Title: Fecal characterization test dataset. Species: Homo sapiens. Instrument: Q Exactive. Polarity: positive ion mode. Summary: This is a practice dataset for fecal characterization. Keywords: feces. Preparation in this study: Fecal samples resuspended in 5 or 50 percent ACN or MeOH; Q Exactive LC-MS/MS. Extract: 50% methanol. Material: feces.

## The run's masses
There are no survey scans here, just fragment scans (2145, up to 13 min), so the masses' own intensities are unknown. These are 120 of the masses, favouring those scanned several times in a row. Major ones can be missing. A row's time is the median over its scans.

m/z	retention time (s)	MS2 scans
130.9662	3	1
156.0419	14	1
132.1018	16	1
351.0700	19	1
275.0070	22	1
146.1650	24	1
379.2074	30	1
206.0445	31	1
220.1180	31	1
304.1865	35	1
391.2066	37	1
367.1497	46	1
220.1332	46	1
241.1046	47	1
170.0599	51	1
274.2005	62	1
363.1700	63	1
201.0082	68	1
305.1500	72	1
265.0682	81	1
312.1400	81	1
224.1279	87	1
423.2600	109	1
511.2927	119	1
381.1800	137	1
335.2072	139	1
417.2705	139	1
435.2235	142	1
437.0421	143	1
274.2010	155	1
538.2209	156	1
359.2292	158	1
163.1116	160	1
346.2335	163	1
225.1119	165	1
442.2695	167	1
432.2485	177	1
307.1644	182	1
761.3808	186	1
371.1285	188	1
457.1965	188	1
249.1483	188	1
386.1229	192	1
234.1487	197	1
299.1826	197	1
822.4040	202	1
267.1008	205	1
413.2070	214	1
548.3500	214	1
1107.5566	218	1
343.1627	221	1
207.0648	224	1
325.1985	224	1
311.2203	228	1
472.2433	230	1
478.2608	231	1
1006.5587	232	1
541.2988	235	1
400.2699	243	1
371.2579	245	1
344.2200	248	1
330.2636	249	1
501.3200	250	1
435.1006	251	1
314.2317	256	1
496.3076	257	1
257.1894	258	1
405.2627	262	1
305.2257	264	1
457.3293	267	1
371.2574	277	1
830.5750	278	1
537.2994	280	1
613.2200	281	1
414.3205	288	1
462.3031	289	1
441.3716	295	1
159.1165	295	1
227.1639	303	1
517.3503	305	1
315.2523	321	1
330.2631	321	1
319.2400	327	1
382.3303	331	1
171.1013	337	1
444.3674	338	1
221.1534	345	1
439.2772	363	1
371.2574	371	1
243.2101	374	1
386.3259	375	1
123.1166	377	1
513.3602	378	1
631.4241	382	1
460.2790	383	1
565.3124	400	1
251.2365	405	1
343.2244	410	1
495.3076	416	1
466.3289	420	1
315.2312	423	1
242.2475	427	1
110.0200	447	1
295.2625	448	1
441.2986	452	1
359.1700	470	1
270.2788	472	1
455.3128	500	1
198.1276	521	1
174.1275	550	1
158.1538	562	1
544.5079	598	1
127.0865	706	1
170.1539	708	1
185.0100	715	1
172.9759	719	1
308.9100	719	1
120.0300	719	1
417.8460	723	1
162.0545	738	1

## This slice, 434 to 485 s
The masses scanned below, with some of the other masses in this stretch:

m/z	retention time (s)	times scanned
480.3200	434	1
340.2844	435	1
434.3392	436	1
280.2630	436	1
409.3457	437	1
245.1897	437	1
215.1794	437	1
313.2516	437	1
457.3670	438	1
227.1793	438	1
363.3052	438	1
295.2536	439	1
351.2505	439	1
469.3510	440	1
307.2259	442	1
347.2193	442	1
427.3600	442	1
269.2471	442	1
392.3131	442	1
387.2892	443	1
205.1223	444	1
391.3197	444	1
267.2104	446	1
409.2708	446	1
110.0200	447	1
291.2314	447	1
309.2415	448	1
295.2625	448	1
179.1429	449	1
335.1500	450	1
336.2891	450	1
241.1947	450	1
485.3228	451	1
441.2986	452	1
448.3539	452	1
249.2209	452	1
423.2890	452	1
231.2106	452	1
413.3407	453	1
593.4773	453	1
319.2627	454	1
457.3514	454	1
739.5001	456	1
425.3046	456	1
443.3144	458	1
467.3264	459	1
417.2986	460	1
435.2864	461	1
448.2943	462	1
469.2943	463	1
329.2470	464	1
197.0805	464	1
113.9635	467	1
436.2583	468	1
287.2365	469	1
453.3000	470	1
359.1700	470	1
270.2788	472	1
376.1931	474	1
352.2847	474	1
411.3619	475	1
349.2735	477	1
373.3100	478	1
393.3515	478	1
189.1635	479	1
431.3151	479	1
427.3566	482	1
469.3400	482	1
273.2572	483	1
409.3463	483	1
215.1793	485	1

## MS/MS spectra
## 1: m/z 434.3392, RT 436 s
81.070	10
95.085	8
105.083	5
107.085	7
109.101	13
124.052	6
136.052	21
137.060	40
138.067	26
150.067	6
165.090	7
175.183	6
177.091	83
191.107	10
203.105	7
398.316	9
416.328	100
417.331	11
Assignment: Losses from the precursor: H2O to 416.328. Low-mass fragments fit 109.101 C8H13+, 107.085 C8H11+, 95.085 C7H11+, 81.070 C6H9+. Candidate ion formulas, none certain: C23H49NO4P+ 0.23. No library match.

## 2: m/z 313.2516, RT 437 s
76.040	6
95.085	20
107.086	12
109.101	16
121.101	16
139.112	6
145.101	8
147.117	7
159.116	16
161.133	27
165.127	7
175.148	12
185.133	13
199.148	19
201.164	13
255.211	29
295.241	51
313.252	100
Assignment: Ion formula C22H33O+; adduct and structure open.
Candidates, with the chance of each: CC(C=O)C1CCC2C3=CC=C4CCCCC4(C)C3CCC21C as [M+H]+ (0.11) | CC(C=O)C1CCC2C3CC=C4CC(O)CCC4(C)C3CCC12C as [M+H-H2O]+ (0.08) | CC(=O)C1CCC2C3=CC=C4CC(C)CCC4(C)C3CCC12C as [M+H]+ (0.04) | CC(=O)C1C(C)CC2C3CCC4CC=CCC4(C)C3=CCC21C as [M+H]+ (0.04) | something else (0.73)
Assigned peaks: 95.085 C7H11+ | 107.086 C8H11+ | 109.101 C8H13+ | 121.101 C9H13+ | 139.112 C9H15O+ | 145.101 C11H13+ | 147.117 C11H15+ | 159.116 C12H15+ | 161.133 C12H17+ | 165.127 C11H17O+ | 175.148 C13H19+ | 185.133 C14H17+ | 199.148 C15H19+ | 201.164 C15H21+ | 255.211 C19H27+ loss of C3H6O | 295.241 C22H31+ loss of H2O | 313.252 C22H33O+ (precursor)

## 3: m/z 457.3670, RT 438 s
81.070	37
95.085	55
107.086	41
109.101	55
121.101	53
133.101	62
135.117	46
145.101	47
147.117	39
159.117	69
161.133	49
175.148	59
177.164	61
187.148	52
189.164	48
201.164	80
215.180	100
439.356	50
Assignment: C30H49O3+; most likely C30H48O3 as [M+H]+. No structure assigned.
Assigned peaks: 81.070 C6H9+ | 95.085 C7H11+ | 107.086 C8H11+ | 109.101 C8H13+ | 121.101 C9H13+ | 133.101 C10H13+ | 135.117 C10H15+ | 145.101 C11H13+ | 147.117 C11H15+ | 159.117 C12H15+ | 161.133 C12H17+ | 175.148 C13H19+ | 177.164 C13H21+ | 187.148 C14H19+ | 189.164 C14H21+ | 201.164 C15H21+ | 215.180 C16H23+ | 439.356 C30H47O2+ loss of H2O

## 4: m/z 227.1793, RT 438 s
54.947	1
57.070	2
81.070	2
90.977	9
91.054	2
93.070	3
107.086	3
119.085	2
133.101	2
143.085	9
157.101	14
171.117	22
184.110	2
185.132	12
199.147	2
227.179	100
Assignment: Ion formula C17H23+; adduct and structure open. May be an in-source fragment.
Assigned peaks: 57.070 C4H9+ | 81.070 C6H9+ | 91.054 C7H7+ | 93.070 C7H9+ | 107.086 C8H11+ | 119.085 C9H11+ | 133.101 C10H13+ loss of C7H10 | 143.085 C11H11+ loss of C6H12 | 157.101 C12H13+ loss of C5H10 | 171.117 C13H15+ loss of C4H8 | 185.132 C14H17+ loss of C3H6 | 199.147 C15H19+ loss of C2H4 | 227.179 C17H23+ (precursor)

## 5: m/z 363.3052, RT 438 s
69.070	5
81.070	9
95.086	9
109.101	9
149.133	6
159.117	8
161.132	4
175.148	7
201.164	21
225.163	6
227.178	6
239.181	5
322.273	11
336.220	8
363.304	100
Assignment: Low-mass fragments fit 161.132 C12H17+, 159.117 C12H15+, 149.133 C11H17+, 109.101 C8H13+, 95.086 C7H11+, 81.070 C6H9+, 69.070 C5H9+. No formula scored well. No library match.

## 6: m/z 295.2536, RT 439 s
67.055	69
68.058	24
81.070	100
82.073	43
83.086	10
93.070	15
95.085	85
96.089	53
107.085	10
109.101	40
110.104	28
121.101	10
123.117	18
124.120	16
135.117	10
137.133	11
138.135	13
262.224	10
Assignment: Low-mass fragments fit 95.085 C7H11+, 93.070 C7H9+, 83.086 C6H11+, 81.070 C6H9+, 67.055 C5H7+. No formula scored well. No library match.

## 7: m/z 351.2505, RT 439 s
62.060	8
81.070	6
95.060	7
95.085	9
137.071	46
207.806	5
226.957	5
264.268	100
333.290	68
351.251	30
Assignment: Low-mass fragments fit 137.071 C7H9N2O+, 95.085 C7H11+, 95.060 C5H7N2+, 81.070 C6H9+, 62.060 C2H8NO+. No formula scored well. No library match.

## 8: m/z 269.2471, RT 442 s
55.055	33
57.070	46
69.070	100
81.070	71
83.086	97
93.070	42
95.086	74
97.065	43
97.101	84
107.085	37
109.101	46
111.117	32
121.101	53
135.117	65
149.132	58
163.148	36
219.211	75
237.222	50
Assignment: Ion formula C17H33O2+; adduct and structure open.
Candidates for C17H34O3 [M+H-H2O]+, with the chance of each: methyl 7-hydroxyhexadecanoate, CCCCCCCCCC(O)CCCCCC(=O)OC (0.07) | methyl 10-hydroxyhexadecanoate, CCCCCCC(O)CCCCCCCCC(=O)OC (0.07) | methyl 8-hydroxyhexadecanoate, CCCCCCCCC(O)CCCCCCC(=O)OC (0.06) | methyl 6-hydroxyhexadecanoate, CCCCCCCCCCC(O)CCCCC(=O)OC (0.05) | methyl 9-hydroxyhexadecanoate, CCCCCCCC(O)CCCCCCCC(=O)OC (0.03) | something else (0.72)
Assigned peaks: 55.055 C4H7+ | 57.070 C4H9+ | 69.070 C5H9+ | 81.070 C6H9+ | 83.086 C6H11+ | 93.070 C7H9+ | 95.086 C7H11+ | 97.065 C6H9O+ | 97.101 C7H13+ | 107.085 C8H11+ | 109.101 C8H13+ | 111.117 C8H15+ | 121.101 C9H13+ | 135.117 C10H15+ | 219.211 C16H27+ | 237.222 C16H29O+ loss of CH4O

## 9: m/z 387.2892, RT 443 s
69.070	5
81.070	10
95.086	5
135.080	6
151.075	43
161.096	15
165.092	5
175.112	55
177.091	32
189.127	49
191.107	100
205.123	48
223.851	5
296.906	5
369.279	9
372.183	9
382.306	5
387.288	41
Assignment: Ion formula probably C25H39O3+.
Assigned peaks: 69.070 C5H9+ | 81.070 C6H9+ | 95.086 C7H11+ | 135.080 C9H11O+ | 151.075 C9H11O2+ | 161.096 C11H13O+ | 165.092 C10H13O2+ | 175.112 C12H15O+ | 177.091 C11H13O2+ | 189.127 C13H17O+ | 191.107 C12H15O2+ | 205.123 C13H17O2+ | 369.279 C25H37O2+ loss of H2O | 387.288 C25H39O3+ (precursor)

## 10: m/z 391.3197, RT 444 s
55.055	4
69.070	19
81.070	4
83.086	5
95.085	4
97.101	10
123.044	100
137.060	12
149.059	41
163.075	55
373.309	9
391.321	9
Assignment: Ion formula C25H43O3+; adduct and structure open.
Candidates for C25H42O3 [M+H]+, with the chance of each: 1-(3,5-dihydroxyphenyl)nonadecan-2-one, CCCCCCCCCCCCCCCCCC(=O)Cc1cc(O)cc(O)c1 (0.10) | OCCCCCCCCCCC=CCCCCCCCc1cc(O)cc(O)c1 (in silico) (0.03) | something else (0.87)
Assigned peaks: 69.070 C5H9+ | 81.070 C6H9+ | 83.086 C6H11+ | 97.101 C7H13+ | 123.044 C7H7O2+ | 137.060 C8H9O2+ | 149.059 C9H9O2+ | 163.075 C10H11O2+ | 373.309 C25H41O2+ loss of H2O | 391.321 C25H43O3+ (precursor)

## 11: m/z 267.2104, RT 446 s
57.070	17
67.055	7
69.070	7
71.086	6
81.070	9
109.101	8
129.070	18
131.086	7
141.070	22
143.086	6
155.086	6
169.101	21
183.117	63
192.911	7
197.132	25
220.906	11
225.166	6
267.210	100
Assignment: Ion formula C20H27+; adduct and structure open.
Candidates for C20H28O [M+H-H2O]+, with the chance of each: Dehydroabietal, CC(C)c1ccc2c(c1)CCC1C(C)(C=O)CCCC21C (0.22) | something else (0.78)
Assigned peaks: 57.070 C4H9+ | 67.055 C5H7+ | 69.070 C5H9+ | 71.086 C5H11+ | 81.070 C6H9+ | 109.101 C8H13+ | 129.070 C10H9+ | 131.086 C10H11+ | 141.070 C11H9+ | 143.086 C11H11+ | 155.086 C12H11+ | 169.101 C13H13+ loss of C7H14 | 183.117 C14H15+ loss of C6H12 | 197.132 C15H17+ loss of C5H10 | 267.210 C20H27+ (precursor)

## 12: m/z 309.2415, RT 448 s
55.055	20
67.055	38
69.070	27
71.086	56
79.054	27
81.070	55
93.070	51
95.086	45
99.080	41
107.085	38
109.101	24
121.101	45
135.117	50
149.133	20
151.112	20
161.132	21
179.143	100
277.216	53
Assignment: Ion formula C19H33O3+; adduct and structure open.
Assigned peaks: 55.055 C4H7+ | 67.055 C5H7+ | 69.070 C5H9+ | 71.086 C5H11+ | 79.054 C6H7+ | 81.070 C6H9+ | 93.070 C7H9+ | 95.086 C7H11+ | 99.080 C6H11O+ | 107.085 C8H11+ | 109.101 C8H13+ | 121.101 C9H13+ | 135.117 C10H15+ | 149.133 C11H17+ | 151.112 C10H15O+ | 161.132 C12H17+ | 179.143 C12H19O+ | 277.216 C18H29O2+ loss of CH4O

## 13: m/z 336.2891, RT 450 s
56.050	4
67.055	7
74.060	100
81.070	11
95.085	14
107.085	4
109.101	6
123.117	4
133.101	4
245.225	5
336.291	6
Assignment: C21H38NO2+; most likely C21H37NO2 as [M+H]+. No structure assigned.
Candidates for C21H37NO2 [M+H]+, with the chance of each: CCCCCC=CCC=CCCCCCCCC(=O)NC1CC1O (in silico) (0.09) | CCCCCC=CCC=CCCCCCCCC(=O)NCC(C)=O (in silico) (0.06) | something else (0.85)
Assigned peaks: 67.055 C5H7+ | 74.060 C3H8NO+ | 81.070 C6H9+ | 95.085 C7H11+ | 109.101 C8H13+ | 336.291 C21H38NO2+ (precursor)

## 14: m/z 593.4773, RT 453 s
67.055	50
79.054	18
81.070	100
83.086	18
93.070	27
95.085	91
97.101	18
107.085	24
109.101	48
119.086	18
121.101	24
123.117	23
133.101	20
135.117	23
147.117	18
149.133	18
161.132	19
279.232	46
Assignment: Ion formula C36H65O6+; adduct and structure open.
Assigned peaks: 67.055 C5H7+ | 79.054 C6H7+ | 81.070 C6H9+ | 83.086 C6H11+ | 93.070 C7H9+ | 95.085 C7H11+ | 97.101 C7H13+ | 107.085 C8H11+ | 109.101 C8H13+ | 119.086 C9H11+ | 121.101 C9H13+ | 123.117 C9H15+ | 133.101 C10H13+ | 135.117 C10H15+ | 147.117 C11H15+ | 149.133 C11H17+ | 161.132 C12H17+ | 279.232 C18H31O2+

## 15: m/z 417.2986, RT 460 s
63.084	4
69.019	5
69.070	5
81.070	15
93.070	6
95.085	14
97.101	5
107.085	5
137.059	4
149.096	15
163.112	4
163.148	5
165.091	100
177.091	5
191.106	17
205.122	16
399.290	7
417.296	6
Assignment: Ion formula C26H41O4+; adduct and structure open. Likely class: Prenol lipids.
Assigned peaks: 69.070 C5H9+ | 81.070 C6H9+ | 93.070 C7H9+ | 95.085 C7H11+ | 97.101 C7H13+ | 107.085 C8H11+ | 137.059 C8H9O2+ | 149.096 C10H13O+ | 163.112 C11H15O+ | 163.148 C12H19+ | 165.091 C10H13O2+ | 177.091 C11H13O2+ | 191.106 C12H15O2+ | 205.122 C13H17O2+ | 399.290 C26H39O3+ loss of H2O | 417.296 C26H41O4+ (precursor)

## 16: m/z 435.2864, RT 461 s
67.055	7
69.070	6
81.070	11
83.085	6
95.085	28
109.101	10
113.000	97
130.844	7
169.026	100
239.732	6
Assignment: C22H44O6P+; most likely C22H43O6P as [M+H]+. No structure assigned.
Candidates for C22H43O6P [M+H]+, with the chance of each: CCCCCCCCC=CCCCCCCC=COCC(O)COP(=O)(O)OC (in silico) (0.15) | something else (0.85)
Assigned peaks: 67.055 C5H7+ | 69.070 C5H9+ | 81.070 C6H9+ | 83.085 C6H11+ | 95.085 C7H11+ | 109.101 C8H13+ | 113.000 CH6O4P+ | 169.026 C4H10O5P+

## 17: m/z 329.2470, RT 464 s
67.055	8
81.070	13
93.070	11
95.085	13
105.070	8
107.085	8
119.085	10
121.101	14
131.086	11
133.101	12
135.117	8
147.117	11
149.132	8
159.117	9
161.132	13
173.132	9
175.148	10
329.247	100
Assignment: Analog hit: FA 20:4;O | [M+H-H2O]+ | delta +26.0157 | +C2H2. (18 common, 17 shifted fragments) That gives C22H33O2+. Likely change: C2H2 more (two carbons and a double bond). The link is tentative.
Assigned peaks: 67.055 C5H7+ | 81.070 C6H9+ | 93.070 C7H9+ | 95.085 C7H11+ | 105.070 C8H9+ | 107.085 C8H11+ | 119.085 C9H11+ | 121.101 C9H13+ | 131.086 C10H11+ | 133.101 C10H13+ | 135.117 C10H15+ | 147.117 C11H15+ | 149.132 C11H17+ | 159.117 C12H15+ | 161.132 C12H17+ | 173.132 C13H17+ | 175.148 C13H19+ | 329.247 C22H33O2+ (precursor)

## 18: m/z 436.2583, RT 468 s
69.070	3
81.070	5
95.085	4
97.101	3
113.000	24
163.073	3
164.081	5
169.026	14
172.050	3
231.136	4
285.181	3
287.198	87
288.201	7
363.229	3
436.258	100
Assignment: Low-mass fragments fit 164.081 C8H10N3O+, 81.070 C6H9+. No formula scored well. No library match.

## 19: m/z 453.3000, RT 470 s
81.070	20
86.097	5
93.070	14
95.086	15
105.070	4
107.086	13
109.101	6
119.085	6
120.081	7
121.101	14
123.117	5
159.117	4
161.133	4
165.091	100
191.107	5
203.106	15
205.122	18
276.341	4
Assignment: Ion formula C29H41O4+; adduct and structure open.
Assigned peaks: 81.070 C6H9+ | 93.070 C7H9+ | 95.086 C7H11+ | 107.086 C8H11+ | 109.101 C8H13+ | 119.085 C9H11+ | 121.101 C9H13+ | 123.117 C9H15+ | 161.133 C12H17+ | 165.091 C10H13O2+ | 191.107 C12H15O2+ | 203.106 C13H15O2+ | 205.122 C13H17O2+

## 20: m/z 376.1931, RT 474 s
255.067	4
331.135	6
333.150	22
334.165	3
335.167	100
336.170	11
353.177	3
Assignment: Candidate ion formulas, none certain: C21H30NO3S+ 0.67. The first would be C21H29NO3S as [M+H]+. If C21H30NO3S+: assigned product ions: 335.167 C19H27O3S+, 333.150 C19H25O3S+, 331.135 C19H23O3S+. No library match.

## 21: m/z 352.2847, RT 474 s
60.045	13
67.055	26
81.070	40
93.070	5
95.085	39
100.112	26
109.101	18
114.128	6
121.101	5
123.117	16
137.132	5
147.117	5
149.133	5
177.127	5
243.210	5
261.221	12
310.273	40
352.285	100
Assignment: Ion formula C21H38NO3+; adduct and structure open.
Assigned peaks: 60.045 C2H6NO+ | 67.055 C5H7+ | 81.070 C6H9+ | 93.070 C7H9+ | 95.085 C7H11+ | 100.112 C6H14N+ | 109.101 C8H13+ | 114.128 C7H16N+ | 121.101 C9H13+ | 123.117 C9H15+ | 137.132 C10H17+ | 147.117 C11H15+ | 149.133 C11H17+ | 177.127 C12H17O+ | 243.210 C18H27+ | 261.221 C18H29O+ loss of C3H9NO2 | 310.273 C19H36NO2+ loss of C2H2O | 352.285 C21H38NO3+ (precursor)

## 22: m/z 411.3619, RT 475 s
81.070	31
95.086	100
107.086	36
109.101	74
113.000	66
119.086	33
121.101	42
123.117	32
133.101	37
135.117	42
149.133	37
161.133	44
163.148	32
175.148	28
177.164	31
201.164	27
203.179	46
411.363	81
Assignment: Ion formula C29H47O+; adduct and structure open. Likely class: Prenol lipids.
Assigned peaks: 81.070 C6H9+ | 95.086 C7H11+ | 107.086 C8H11+ | 109.101 C8H13+ | 119.086 C9H11+ | 121.101 C9H13+ | 123.117 C9H15+ | 133.101 C10H13+ | 135.117 C10H15+ | 149.133 C11H17+ | 161.133 C12H17+ | 163.148 C12H19+ | 175.148 C13H19+ | 177.164 C13H21+ | 201.164 C15H21+ | 203.179 C15H23+ | 411.363 C29H47O+ (precursor)

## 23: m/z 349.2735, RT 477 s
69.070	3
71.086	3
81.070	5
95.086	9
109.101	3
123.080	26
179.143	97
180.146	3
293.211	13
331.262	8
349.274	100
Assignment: Ion formula C22H37O3+; adduct and structure open.
Assigned peaks: 81.070 C6H9+ | 95.086 C7H11+ | 123.080 C8H11O+ | 179.143 C12H19O+ | 293.211 C18H29O3+ loss of C4H8 | 331.262 C22H35O2+ loss of H2O | 349.274 C22H37O3+ (precursor)

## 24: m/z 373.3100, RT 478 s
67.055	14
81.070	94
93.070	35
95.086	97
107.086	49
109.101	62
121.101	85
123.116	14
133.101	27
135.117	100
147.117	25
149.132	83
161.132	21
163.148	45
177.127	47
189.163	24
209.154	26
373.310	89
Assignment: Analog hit: Lithocholic acid | CC(CCC(=O)O)C1CCC2C3CCC4CC(O)CCC4(C)C3CCC12C | [M+H-H2O]+ | delta +14.0157 | +CH2. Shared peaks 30, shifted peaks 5. Ion formula C25H41O2+. Most simply one more CH2 (methylated form or homolog), position undetermined.
Assigned peaks: 67.055 C5H7+ | 81.070 C6H9+ | 93.070 C7H9+ | 95.086 C7H11+ | 107.086 C8H11+ | 109.101 C8H13+ | 121.101 C9H13+ | 123.116 C9H15+ | 133.101 C10H13+ | 135.117 C10H15+ | 147.117 C11H15+ | 149.132 C11H17+ | 161.132 C12H17+ | 163.148 C12H19+ | 177.127 C12H17O+ | 189.163 C14H21+ | 209.154 C13H21O2+ | 373.310 C25H41O2+ (precursor)

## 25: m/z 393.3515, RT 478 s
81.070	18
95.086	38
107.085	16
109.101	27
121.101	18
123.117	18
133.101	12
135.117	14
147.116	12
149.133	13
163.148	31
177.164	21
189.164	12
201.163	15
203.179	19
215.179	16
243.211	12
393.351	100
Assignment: Ion formula C29H45+; adduct and structure open.
Assigned peaks: 81.070 C6H9+ | 95.086 C7H11+ | 107.085 C8H11+ | 109.101 C8H13+ | 121.101 C9H13+ | 123.117 C9H15+ | 133.101 C10H13+ | 135.117 C10H15+ | 147.116 C11H15+ | 149.133 C11H17+ | 163.148 C12H19+ | 177.164 C13H21+ | 189.164 C14H21+ | 201.163 C15H21+ | 203.179 C15H23+ | 215.179 C16H23+ | 243.211 C18H27+ | 393.351 C29H45+ (precursor)

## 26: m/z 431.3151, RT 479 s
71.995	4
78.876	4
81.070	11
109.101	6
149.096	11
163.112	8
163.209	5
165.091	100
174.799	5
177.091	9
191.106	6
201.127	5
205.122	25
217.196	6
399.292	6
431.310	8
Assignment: C27H43O4+; most likely C27H42O4 as [M+H]+. No structure assigned. Likely class: Prenol lipids.
Candidates for C27H42O4 [M+H]+, with the chance of each: COC(=O)CCC(C)=CCCC(C)CCCC1(C)CCc2c(C)c(O)c(C)c(C)c2O1 (in silico) (0.14) | Cc1c(C)c2c(c(C)c1OCCC(=O)O)CCC(C)(C=CCC(C)CCCC(C)C)O2 (0.08) | something else (0.78)
Assigned peaks: 81.070 C6H9+ | 109.101 C8H13+ | 149.096 C10H13O+ | 163.112 C11H15O+ | 165.091 C10H13O2+ | 177.091 C11H13O2+ | 191.106 C12H15O2+ | 201.127 C14H17O+ | 205.122 C13H17O2+ | 217.196 C16H25+

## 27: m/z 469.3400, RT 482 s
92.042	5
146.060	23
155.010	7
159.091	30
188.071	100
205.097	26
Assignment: Ion formula C29H45N2O3+; adduct and structure open.
Assigned peaks: 146.060 C9H8NO+ | 159.091 C10H11N2+ | 188.071 C11H10NO2+ | 205.097 C11H13N2O2+

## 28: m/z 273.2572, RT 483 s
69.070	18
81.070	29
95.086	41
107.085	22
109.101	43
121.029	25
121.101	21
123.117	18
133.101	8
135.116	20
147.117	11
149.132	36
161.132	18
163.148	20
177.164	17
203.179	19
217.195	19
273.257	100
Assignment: Ion formula C20H33+; adduct and structure open.
Assigned peaks: 69.070 C5H9+ | 81.070 C6H9+ | 95.086 C7H11+ | 107.085 C8H11+ | 109.101 C8H13+ | 121.101 C9H13+ | 123.117 C9H15+ | 133.101 C10H13+ | 135.116 C10H15+ | 147.117 C11H15+ | 149.132 C11H17+ | 161.132 C12H17+ | 163.148 C12H19+ | 177.164 C13H21+ loss of C7H12 | 203.179 C15H23+ loss of C5H10 | 217.195 C16H25+ loss of C4H8 | 273.257 C20H33+ (precursor)

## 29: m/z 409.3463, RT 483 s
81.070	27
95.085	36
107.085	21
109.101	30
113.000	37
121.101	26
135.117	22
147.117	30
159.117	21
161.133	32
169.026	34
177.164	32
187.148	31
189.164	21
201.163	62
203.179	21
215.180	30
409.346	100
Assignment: Ion formula C29H45O+; adduct and structure open. This scan alone may not settle the call.
Assigned peaks: 81.070 C6H9+ | 95.085 C7H11+ | 107.085 C8H11+ | 109.101 C8H13+ | 121.101 C9H13+ | 135.117 C10H15+ | 147.117 C11H15+ | 159.117 C12H15+ | 161.133 C12H17+ | 177.164 C13H21+ | 187.148 C14H19+ | 189.164 C14H21+ | 201.163 C15H21+ | 203.179 C15H23+ | 215.180 C16H23+ | 409.346 C29H45O+ (precursor)

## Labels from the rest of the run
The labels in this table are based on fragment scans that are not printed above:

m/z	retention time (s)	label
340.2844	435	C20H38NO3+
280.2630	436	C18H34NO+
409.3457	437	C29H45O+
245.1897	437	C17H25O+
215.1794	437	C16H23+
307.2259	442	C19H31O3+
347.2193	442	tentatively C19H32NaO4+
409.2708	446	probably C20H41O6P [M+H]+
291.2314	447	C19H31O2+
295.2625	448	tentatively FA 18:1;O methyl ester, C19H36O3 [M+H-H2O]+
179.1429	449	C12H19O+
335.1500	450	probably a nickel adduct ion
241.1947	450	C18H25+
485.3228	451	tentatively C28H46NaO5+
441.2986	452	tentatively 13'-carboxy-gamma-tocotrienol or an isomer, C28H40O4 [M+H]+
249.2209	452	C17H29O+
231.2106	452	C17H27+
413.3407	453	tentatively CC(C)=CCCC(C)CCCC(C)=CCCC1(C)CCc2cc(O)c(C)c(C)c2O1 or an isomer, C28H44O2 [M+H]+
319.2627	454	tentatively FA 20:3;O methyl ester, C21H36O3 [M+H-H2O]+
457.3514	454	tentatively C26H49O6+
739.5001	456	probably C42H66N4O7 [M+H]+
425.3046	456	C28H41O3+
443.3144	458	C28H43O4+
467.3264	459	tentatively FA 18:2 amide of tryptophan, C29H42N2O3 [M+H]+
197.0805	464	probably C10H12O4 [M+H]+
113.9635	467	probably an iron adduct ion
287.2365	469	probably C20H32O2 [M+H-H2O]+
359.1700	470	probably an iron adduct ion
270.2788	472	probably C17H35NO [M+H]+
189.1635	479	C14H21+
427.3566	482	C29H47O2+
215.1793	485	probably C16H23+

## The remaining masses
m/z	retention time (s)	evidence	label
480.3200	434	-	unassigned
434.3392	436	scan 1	unassigned
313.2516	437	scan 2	C22H33O+
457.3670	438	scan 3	probably C30H48O3 [M+H]+
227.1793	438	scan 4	C17H23+
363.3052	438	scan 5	unassigned
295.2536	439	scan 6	unassigned
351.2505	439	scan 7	unassigned
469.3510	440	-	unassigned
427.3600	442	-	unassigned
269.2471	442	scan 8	C17H33O2+
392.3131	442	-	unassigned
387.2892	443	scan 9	tentatively C25H39O3+
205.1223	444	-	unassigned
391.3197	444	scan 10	C25H43O3+
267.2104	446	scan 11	C20H27+
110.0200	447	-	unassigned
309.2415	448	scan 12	C19H33O3+
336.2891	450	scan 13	probably C21H37NO2 [M+H]+
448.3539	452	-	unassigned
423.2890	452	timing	probably [M+H-H2O]+ of the molecule that gives 441.2986 (tentatively 13'-carboxy-gamma-tocotrienol or an isomer)
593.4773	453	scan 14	C36H65O6+
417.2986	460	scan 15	C26H41O4+
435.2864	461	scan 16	probably C22H43O6P [M+H]+
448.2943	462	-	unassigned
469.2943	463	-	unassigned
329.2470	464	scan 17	C22H33O2+
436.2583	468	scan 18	unassigned
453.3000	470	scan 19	C29H41O4+
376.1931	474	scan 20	unassigned
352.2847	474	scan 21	C21H38NO3+
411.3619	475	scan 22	C29H47O+
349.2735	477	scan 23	C22H37O3+
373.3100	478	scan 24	C25H41O2+
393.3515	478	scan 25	C29H45+
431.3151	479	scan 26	probably C27H42O4 [M+H]+
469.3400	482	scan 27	C29H45N2O3+
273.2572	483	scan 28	C20H33+
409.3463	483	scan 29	probably C29H45O+

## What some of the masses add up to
- At 452 s, 2 masses probably come from one molecule, tentatively 13'-carboxy-gamma-tocotrienol or an isomer (C28H40O4): 441.2986 [M+H]+ and 423.2890 [M+H-H2O]+.